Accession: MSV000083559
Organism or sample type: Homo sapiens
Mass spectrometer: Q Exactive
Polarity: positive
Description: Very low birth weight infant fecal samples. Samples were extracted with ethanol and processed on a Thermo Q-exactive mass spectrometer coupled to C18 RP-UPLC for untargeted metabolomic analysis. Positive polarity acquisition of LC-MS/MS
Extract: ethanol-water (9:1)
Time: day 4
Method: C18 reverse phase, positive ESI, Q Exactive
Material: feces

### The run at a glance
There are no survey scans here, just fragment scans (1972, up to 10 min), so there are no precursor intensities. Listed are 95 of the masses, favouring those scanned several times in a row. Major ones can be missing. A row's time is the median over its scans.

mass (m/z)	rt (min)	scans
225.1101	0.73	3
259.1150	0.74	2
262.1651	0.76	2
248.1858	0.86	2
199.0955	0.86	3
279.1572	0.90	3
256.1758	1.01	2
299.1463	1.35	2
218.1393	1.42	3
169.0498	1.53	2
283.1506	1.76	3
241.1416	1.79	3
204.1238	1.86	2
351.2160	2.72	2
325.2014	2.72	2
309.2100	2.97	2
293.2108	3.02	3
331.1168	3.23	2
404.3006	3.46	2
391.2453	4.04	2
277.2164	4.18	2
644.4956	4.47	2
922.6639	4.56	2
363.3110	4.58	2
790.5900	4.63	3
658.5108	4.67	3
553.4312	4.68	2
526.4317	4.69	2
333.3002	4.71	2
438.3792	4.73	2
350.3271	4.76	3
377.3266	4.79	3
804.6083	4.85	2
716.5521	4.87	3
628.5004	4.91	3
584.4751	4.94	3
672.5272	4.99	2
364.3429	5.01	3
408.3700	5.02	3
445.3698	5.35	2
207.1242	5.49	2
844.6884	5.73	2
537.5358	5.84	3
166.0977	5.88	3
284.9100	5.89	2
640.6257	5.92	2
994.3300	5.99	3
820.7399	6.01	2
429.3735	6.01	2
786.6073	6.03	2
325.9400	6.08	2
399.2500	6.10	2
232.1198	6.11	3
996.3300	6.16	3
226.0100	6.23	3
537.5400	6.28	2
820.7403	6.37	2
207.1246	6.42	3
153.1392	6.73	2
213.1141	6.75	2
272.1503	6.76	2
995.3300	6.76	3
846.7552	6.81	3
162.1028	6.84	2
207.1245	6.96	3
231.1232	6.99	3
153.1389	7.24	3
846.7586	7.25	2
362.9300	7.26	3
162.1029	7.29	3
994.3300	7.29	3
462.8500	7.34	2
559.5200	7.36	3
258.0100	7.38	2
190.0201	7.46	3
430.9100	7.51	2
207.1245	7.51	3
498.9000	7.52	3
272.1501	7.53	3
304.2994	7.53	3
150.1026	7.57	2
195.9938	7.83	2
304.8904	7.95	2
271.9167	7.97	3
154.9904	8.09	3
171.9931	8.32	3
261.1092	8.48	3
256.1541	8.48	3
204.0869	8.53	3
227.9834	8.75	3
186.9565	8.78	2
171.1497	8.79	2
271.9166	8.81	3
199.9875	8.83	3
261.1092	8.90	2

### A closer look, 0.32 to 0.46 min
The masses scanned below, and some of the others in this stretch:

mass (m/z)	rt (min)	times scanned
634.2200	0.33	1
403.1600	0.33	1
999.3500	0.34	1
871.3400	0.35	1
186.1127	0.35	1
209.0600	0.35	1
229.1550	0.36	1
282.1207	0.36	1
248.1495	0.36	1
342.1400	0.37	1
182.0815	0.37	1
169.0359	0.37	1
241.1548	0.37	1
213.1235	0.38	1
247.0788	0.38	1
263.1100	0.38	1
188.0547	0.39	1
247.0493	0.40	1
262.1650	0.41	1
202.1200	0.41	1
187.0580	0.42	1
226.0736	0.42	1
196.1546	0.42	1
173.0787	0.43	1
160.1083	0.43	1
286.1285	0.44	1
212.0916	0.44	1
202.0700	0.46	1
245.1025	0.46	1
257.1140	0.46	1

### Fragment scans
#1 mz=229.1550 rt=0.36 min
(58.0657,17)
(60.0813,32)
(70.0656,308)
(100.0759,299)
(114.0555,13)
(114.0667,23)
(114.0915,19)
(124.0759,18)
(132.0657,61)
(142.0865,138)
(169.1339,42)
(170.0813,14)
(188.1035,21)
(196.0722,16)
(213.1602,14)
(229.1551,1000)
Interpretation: [M]+ of C11H21N2O3; best candidate, uncertain: Tmap, CC(C(=O)N1CCCC1C(=O)[O-])[N+](C)(C)C. (p = 0.64). Class: Carboxylic acids and derivatives.
Possible structures for C11H20N2O3 [M]+ (probability): 0.64 Tmap, CC(C(=O)N1CCCC1C(=O)[O-])[N+](C)(C)C; 0.36 not listed

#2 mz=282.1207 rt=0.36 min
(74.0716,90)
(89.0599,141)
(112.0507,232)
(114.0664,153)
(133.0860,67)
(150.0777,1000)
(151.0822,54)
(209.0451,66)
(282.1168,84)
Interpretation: Peaks explained: 150.0777 C6H8N5+, 112.0507 C4H6N3O+. The ion is C11H16N5O4+. (p = 1.00)

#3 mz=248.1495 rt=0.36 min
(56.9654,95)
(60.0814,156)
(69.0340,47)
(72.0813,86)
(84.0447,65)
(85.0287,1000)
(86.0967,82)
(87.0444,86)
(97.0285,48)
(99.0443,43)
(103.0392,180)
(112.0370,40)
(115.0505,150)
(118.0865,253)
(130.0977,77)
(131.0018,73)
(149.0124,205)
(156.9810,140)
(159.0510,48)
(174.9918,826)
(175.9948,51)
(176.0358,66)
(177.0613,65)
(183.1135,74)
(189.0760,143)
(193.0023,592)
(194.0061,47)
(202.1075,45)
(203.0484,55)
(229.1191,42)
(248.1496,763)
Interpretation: Fragment formulas: 118.0865 C5H12NO2+, 103.0392 C4H7O3+, 85.0287 C4H5O2+, 60.0814 C3H10N+. Lipid: CAR 4:0;O (C11H21NO5, [M+H]+). Only the carbons, unsaturation and extra oxygens of the chain are known.

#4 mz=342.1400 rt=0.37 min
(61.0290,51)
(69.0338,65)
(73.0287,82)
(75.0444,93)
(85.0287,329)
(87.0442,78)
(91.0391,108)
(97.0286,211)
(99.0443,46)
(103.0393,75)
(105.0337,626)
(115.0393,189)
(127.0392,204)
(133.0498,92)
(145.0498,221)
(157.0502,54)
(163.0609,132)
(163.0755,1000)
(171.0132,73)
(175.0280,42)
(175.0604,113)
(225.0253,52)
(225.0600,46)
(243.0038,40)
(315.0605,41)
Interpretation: Fragments: 163.0755 C10H11O2+, 145.0498 C6H9O4+, 105.0337 C7H5O+, 85.0287 C4H5O2+. Likely formula C12H20O10 ([M+NH4]+, ion C12H24NO10+). (p = 0.95)

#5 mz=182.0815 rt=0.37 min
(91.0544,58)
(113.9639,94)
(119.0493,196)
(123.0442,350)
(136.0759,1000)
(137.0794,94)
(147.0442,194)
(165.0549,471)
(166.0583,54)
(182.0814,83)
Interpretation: Neutral losses: H3N (ammonia) to 165.0549, CH2O2 (formic acid (or H2O + CO)) to 136.0759. Marker ions: 136.0759 tyrosine immonium, 91.0544 benzyl/tropylium. Tyrosine, C9H11NO3, [M+H]+, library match (level 2). SMILES OC(=O)C(N)Cc1ccc(O)cc1 Isomers are not excluded.

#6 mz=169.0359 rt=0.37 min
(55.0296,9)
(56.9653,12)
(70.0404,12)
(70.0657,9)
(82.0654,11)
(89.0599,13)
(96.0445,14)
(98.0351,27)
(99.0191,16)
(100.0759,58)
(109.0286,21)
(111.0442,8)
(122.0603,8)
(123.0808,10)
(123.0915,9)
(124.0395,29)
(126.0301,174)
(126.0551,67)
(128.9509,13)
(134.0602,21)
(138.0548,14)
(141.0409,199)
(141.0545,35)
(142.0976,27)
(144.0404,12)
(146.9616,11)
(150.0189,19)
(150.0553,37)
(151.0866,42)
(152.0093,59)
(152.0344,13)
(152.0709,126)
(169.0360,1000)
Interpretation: Fragment formulas: 141.0409 C4H5N4O2+, 126.0301 C4H4N3O2+. [M+H]+ of C5H4N4O3; best candidate, uncertain: Uric acid, O=c1[nH]c(=O)c2[nH]c(O)nc2[nH]1.

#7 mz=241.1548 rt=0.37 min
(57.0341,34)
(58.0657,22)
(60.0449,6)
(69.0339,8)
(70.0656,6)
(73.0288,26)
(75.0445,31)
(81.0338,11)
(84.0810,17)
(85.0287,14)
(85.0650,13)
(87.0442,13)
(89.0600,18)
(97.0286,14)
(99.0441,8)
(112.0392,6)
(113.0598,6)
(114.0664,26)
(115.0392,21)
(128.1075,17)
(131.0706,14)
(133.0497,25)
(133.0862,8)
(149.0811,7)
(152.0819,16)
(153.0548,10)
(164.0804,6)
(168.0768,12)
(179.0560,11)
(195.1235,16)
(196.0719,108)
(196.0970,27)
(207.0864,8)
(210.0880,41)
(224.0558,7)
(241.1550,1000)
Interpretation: Tentative composition C12H21N2O3+. This scan alone may not settle the call. (p = 0.87)

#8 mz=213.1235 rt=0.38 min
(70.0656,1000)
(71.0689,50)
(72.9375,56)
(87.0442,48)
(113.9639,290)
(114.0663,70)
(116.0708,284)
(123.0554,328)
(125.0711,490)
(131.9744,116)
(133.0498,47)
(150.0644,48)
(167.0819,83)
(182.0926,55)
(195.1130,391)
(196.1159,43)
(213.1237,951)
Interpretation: Fragment formulas: 195.1130 C10H15N2O2+, 125.0711 C6H9N2O+, 70.0656 C4H8N+. [M+H]+ of C10H16N2O3; a weak lead is Pro-Pro, O=C(O)C1CCCN1C(=O)C1CCCN1 or something close to it. (p = 0.60) Class: Carboxylic acids and derivatives.

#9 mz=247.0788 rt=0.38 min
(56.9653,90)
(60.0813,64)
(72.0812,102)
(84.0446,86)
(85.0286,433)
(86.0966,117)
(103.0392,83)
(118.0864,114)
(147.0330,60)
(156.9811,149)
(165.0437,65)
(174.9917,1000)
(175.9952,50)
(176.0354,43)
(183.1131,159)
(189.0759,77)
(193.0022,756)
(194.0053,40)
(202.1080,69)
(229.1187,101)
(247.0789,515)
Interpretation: Low-mass fragments fit 103.0392 C4H7O3+, 85.0286 C4H5O2+, 84.0446 C4H6NO+, 72.0812 C4H10N+, 60.0813 C3H10N+. Often a marker: 85.0286 (the acylcarnitine marker); isomers are possible.

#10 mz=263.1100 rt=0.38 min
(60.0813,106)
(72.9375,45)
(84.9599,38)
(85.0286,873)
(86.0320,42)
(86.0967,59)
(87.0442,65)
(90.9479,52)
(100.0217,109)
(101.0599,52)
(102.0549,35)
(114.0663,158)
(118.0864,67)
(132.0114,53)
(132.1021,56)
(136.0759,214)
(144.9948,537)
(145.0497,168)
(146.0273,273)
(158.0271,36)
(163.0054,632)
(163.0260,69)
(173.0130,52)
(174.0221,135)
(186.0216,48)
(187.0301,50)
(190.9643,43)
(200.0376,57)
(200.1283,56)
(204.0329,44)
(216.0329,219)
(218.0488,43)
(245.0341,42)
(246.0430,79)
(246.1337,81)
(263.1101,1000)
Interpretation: Low-mass fragments fit 118.0864 C5H12NO2+, 114.0663 C4H8N3O+, 87.0442 C4H7O2+, 85.0286 C4H5O2+, 60.0813 C3H10N+. Often a marker: 85.0286 (the acylcarnitine marker); isomers are possible.

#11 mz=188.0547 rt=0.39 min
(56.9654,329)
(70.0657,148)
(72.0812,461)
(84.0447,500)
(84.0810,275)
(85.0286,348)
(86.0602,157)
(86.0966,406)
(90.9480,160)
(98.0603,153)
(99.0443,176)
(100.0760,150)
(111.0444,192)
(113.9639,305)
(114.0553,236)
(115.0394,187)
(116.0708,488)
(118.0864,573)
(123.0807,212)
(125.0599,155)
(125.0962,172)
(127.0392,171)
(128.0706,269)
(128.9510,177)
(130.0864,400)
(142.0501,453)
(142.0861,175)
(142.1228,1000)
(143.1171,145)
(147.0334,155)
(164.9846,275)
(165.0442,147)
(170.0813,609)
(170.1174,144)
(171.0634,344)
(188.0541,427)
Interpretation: The ion is C7H10NO5+. This scan alone may not settle the call.

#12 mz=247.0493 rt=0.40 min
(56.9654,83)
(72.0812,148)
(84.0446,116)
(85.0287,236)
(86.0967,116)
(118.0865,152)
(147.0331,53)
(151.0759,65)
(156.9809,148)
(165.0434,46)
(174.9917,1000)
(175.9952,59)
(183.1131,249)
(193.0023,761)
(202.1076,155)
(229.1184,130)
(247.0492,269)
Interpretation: Likely metal adduct ion. (p = 0.75)

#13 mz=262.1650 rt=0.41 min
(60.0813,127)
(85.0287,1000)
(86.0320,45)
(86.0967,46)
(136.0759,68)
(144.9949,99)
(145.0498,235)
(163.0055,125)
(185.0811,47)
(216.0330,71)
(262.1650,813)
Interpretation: acylcarnitine; CAR 5:0;O; C12H23NO5; [M+H]+. The places of the oxygens and of any double bond are not determined.

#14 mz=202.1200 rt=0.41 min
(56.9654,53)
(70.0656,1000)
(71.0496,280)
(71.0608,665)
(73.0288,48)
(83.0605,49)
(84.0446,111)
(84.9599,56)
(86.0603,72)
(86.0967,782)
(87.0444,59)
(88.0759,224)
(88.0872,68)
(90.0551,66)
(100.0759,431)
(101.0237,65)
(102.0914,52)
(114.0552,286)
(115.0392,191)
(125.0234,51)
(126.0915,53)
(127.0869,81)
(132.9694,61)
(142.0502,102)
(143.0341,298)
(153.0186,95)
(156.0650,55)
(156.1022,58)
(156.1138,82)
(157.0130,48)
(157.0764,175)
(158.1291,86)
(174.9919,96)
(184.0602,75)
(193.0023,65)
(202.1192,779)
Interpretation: Fragments: 114.0552 C5H8NO2+, 100.0759 C5H10NO+, 86.0967 C5H12N+, 71.0608 C3H7N2+, 71.0496 C4H7O+, 70.0656 C4H8N+. The ion is C8H16N3O3+. (p = 1.00).
Possible structures for C8H15N3O3 [M+H]+ (probability): 0.25 5-(3,3'-dimethylguanidino)-2-oxopentanoate, CN=C(NC)NCCCC(=O)C(=O)O; 0.16 2-Oxo-5-(3,3-dimethylguanidine-1-yl)pentanoic acid, CN(C)C(N)=NCCCC(=O)C(=O)O; 0.59 not listed

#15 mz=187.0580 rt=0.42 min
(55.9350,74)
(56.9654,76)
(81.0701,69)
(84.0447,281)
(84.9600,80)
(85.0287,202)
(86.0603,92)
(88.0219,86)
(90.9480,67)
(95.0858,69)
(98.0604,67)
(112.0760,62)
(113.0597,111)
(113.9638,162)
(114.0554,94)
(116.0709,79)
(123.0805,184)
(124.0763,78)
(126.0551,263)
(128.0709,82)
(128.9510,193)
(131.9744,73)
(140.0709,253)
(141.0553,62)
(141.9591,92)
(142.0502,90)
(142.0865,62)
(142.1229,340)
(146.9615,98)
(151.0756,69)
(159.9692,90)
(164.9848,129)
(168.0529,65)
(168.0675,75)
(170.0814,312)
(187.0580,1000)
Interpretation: Low-mass fragments fit 142.0502 C6H8NO3+, 114.0554 C5H8NO2+, 84.0447 C4H6NO+. Often a marker: 84.0447 (glutamate or glutamine fragment); isomers are possible.

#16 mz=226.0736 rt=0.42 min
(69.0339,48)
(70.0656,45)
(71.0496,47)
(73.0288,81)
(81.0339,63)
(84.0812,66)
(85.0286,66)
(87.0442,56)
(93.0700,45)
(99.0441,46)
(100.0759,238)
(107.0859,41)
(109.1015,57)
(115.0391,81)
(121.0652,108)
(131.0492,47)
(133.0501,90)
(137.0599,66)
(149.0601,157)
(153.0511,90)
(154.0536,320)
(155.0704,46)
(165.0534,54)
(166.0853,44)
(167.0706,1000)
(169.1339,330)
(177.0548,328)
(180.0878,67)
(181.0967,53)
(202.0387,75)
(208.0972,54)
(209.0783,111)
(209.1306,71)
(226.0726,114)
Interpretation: Low-mass fragments fit 121.0652 C8H9O+, 109.1015 C8H13+, 84.0812 C5H10N+, 81.0339 C5H5O+, 73.0288 C3H5O2+.

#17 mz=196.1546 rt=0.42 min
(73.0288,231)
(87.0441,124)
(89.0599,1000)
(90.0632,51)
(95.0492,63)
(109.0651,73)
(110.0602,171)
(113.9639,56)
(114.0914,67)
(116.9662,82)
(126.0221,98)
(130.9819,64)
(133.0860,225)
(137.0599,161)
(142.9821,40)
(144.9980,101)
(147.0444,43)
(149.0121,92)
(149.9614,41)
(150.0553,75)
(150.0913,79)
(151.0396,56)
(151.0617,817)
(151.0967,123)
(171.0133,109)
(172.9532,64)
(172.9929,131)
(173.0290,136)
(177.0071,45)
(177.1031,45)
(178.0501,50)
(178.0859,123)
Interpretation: Assigned ions: 89.0599 C4H9O2+, 73.0288 C3H5O2+. Tentative composition C8H22NO4+.

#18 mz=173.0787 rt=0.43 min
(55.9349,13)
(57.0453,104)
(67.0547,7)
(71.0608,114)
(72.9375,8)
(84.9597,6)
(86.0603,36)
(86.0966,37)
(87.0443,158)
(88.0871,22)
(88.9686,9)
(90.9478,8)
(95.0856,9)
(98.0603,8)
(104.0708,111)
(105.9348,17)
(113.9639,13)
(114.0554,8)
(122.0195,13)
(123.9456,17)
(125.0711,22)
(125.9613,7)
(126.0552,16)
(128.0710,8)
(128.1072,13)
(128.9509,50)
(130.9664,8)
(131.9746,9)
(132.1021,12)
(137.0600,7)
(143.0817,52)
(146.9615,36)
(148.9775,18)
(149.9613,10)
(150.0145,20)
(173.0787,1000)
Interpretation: The ion at 87.0443 would be the monomer if this is a proton-bound dimer. Low-mass fragments fit 143.0817 C6H11N2O2+, 114.0554 C5H8NO2+, 104.0708 C4H10NO2+, 71.0608 C3H7N2+, 57.0453 C2H5N2+.

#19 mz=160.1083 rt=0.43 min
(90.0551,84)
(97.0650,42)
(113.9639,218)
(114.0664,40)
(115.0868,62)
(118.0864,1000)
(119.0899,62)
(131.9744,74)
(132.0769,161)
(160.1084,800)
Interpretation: Assigned ions: 132.0769 C4H10N3O2+, 118.0864 C5H12NO2+. Likely formula C6H13N3O2 ([M+H]+, ion C6H14N3O2+). (p = 0.93).
Possible structures for C6H13N3O2 [M+H]+ (probability): 0.42 ethyl 2-[carbamimidoyl(methyl)amino]acetate, CCOC(=O)CN(C)C(=N)N; 0.58 not listed

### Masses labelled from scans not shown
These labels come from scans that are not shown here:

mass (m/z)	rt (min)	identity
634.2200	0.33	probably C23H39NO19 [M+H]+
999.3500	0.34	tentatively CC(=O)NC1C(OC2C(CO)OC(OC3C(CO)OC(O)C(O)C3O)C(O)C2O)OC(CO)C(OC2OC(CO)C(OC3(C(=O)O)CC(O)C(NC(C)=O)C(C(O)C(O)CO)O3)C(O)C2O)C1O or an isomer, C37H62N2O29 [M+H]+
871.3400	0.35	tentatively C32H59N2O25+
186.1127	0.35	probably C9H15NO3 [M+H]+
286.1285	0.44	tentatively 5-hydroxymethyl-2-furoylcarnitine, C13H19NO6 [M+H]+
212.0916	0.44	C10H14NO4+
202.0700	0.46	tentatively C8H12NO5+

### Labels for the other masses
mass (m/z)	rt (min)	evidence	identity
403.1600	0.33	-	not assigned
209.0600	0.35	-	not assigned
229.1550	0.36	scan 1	tentatively Tmap, C11H21N2O3 [M]+
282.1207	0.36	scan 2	C11H16N5O4+
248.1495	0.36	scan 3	CAR 4:0;O, C11H21NO5 [M+H]+
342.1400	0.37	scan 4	probably C12H20O10 [M+NH4]+
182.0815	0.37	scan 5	putatively Tyrosine, C9H11NO3 [M+H]+
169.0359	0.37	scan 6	tentatively Uric acid, C5H4N4O3 [M+H]+
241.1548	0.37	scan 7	tentatively C12H21N2O3+
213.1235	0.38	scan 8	tentatively Pro-Pro or an isomer, C10H16N2O3 [M+H]+
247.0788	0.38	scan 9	not assigned
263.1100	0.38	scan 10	not assigned
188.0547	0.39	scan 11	probably C7H10NO5+
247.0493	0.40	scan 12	probably a metal adduct ion
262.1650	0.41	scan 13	CAR 5:0;O, C12H23NO5 [M+H]+
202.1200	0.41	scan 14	C8H16N3O3+
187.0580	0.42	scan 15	not assigned
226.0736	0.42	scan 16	not assigned
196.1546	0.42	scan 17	tentatively C8H22NO4+
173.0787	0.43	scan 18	not assigned
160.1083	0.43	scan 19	probably C6H13N3O2 [M+H]+
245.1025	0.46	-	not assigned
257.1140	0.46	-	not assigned